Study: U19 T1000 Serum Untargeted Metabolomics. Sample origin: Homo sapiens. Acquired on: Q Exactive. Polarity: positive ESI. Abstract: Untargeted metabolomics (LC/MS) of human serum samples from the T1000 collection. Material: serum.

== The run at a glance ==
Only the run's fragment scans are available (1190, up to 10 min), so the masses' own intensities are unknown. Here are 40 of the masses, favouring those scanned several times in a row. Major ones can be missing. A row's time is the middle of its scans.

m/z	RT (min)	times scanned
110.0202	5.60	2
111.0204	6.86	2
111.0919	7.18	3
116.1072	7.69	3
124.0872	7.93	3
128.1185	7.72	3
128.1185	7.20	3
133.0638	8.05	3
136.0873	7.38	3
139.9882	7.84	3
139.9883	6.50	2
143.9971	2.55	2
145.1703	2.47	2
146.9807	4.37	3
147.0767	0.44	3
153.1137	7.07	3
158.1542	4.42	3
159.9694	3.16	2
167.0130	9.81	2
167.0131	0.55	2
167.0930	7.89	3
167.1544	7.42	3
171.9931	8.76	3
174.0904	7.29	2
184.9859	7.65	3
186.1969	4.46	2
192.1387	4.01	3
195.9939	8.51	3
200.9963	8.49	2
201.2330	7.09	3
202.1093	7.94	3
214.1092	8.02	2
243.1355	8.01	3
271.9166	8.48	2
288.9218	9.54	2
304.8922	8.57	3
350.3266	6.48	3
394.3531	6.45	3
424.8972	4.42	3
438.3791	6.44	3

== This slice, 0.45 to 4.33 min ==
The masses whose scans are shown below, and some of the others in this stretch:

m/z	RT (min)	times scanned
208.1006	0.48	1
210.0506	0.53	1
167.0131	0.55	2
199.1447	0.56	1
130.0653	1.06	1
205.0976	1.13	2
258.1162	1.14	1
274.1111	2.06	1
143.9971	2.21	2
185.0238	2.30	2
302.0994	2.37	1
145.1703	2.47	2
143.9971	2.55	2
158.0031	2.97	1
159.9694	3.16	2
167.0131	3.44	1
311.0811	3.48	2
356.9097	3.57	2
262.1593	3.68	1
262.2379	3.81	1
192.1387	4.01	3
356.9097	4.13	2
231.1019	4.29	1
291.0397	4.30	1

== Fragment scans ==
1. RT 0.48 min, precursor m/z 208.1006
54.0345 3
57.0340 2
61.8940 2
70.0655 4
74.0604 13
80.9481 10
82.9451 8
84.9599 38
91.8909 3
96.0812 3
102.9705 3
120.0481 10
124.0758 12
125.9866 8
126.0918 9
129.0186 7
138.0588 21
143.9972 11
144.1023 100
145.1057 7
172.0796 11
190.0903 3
Losses from the precursor: 2 H2O to 172.0796. Peaks explained: 144.1023 C7H14NO2+, 138.0588 C4H12NO2S+, 124.0758 C7H10NO+, 74.0604 C3H8NO+. Best ion formula, uncertain: C8H18NO3S+. (p = 0.55)

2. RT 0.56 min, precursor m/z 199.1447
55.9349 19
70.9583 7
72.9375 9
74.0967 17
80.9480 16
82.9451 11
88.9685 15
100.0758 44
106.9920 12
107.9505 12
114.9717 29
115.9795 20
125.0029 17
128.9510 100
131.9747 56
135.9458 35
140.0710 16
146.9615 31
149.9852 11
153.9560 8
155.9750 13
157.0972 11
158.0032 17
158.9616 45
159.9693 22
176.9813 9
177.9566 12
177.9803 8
Losses from the precursor: C3H6 to 157.0972, C3H9N to 140.0710. Best ion formula, uncertain: C10H19N2O2+. This spectrum alone may not be enough to confirm it. Some main peaks are unassigned, so the spectrum may be mixed.

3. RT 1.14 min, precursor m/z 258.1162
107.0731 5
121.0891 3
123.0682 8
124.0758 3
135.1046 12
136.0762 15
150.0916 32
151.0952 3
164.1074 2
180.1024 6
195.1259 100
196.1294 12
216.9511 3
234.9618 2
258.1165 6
Ion C12H20NO3S+, likely [M+H]+ of C12H19NO3S; structure open. (p = 0.86).
Possible structures for C12H19NO3S [M+H]+ (probability): COCCCOc1ccnc(CS(C)=O)c1C 0.28; something else 0.72

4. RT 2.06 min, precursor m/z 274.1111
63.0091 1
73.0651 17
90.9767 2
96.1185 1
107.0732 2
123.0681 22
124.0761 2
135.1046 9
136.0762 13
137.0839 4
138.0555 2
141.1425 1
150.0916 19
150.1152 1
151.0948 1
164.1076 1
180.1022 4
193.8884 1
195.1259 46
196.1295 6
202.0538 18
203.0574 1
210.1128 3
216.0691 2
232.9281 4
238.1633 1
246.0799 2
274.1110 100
Ion C12H20NO4S+, likely [M+H]+ of C12H19NO4S; structure open. (p = 0.76).
Possible structures for C12H19NO4S [M+H]+ (probability): COCCCOc1ccnc(CS(C)(=O)=O)c1C 0.48; something else 0.52

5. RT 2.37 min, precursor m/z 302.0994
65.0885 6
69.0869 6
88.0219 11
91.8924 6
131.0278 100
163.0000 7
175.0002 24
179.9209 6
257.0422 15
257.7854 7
Losses from the precursor: C2H7N to 257.0422. Assigned product ions: 257.0422 C10H13N2O2S2+, 175.0002 C5H7N2OS2+, 131.0278 C4H7N2OS+, 88.0219 C3H6NS+. Ion C12H20N3O2S2+, likely [M+H]+ of C12H19N3O2S2; structure open. (p = 0.71)

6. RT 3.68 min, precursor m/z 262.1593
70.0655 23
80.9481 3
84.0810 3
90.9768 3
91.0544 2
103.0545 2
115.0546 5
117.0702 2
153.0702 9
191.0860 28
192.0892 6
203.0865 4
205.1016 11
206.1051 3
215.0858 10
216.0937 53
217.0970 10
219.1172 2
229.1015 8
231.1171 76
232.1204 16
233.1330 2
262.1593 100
Losses from the precursor: CH5N to 231.1171. Fragments: 231.1171 C18H15+, 191.0860 C15H11+, 70.0655 C4H8N+. Tentatively Norcyclobenzaprine, CNCCC=C1c2ccccc2C=Cc2ccccc21 or a related isomer (C19H19N, [M+H]+). (p = 0.67). Likely class: Dibenzocycloheptenes.
Possible structures for C19H19N [M+H]+ (probability): Norcyclobenzaprine, CNCCC=C1c2ccccc2C=Cc2ccccc21 0.36; CNCCC=C1C=c2ccccc2=Cc2ccccc21 0.10; CNCC=CC12CC(c3ccccc31)c1ccccc12 0.06; something else 0.48

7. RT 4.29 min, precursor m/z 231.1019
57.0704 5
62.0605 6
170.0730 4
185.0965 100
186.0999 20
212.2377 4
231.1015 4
Losses from the precursor: CH2O2 to 185.0965. Ion C14H15O3+, likely [M+H]+ of C14H14O3; structure open. (p = 0.93) Likely class: Naphthalenes. A better scan would help confirm this.

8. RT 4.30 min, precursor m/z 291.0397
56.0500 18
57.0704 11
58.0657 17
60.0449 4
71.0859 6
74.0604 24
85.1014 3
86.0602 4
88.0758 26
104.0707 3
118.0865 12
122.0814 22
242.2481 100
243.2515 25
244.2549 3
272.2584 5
Fragments with one fitting formula: 88.0758 C4H10NO+, 74.0604 C3H8NO+, 58.0657 C3H8N+, 57.0704 C4H9+, 56.0500 C3H6N+. No formula scored well. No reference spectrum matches.

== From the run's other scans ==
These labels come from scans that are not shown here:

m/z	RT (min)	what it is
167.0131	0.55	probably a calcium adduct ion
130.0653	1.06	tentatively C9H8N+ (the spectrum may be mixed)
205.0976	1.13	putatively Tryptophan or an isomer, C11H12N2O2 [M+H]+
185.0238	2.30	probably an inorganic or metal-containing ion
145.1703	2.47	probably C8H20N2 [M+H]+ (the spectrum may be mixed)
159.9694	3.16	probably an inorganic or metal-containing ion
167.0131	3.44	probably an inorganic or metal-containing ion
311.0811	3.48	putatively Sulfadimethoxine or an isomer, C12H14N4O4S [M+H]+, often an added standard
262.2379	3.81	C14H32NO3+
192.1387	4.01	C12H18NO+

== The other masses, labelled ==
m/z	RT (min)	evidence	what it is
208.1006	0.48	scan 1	tentatively C8H18NO3S+
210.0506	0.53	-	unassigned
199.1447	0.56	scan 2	tentatively C10H19N2O2+ (the spectrum may be mixed)
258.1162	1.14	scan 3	probably C12H19NO3S [M+H]+
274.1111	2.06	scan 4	probably C12H19NO4S [M+H]+
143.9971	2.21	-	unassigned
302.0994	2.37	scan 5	probably C12H19N3O2S2 [M+H]+
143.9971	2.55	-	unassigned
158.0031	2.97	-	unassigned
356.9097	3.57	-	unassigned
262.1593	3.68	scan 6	tentatively Norcyclobenzaprine or an isomer, C19H19N [M+H]+
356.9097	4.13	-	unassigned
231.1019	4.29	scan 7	probably C14H14O3 [M+H]+
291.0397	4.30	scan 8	unassigned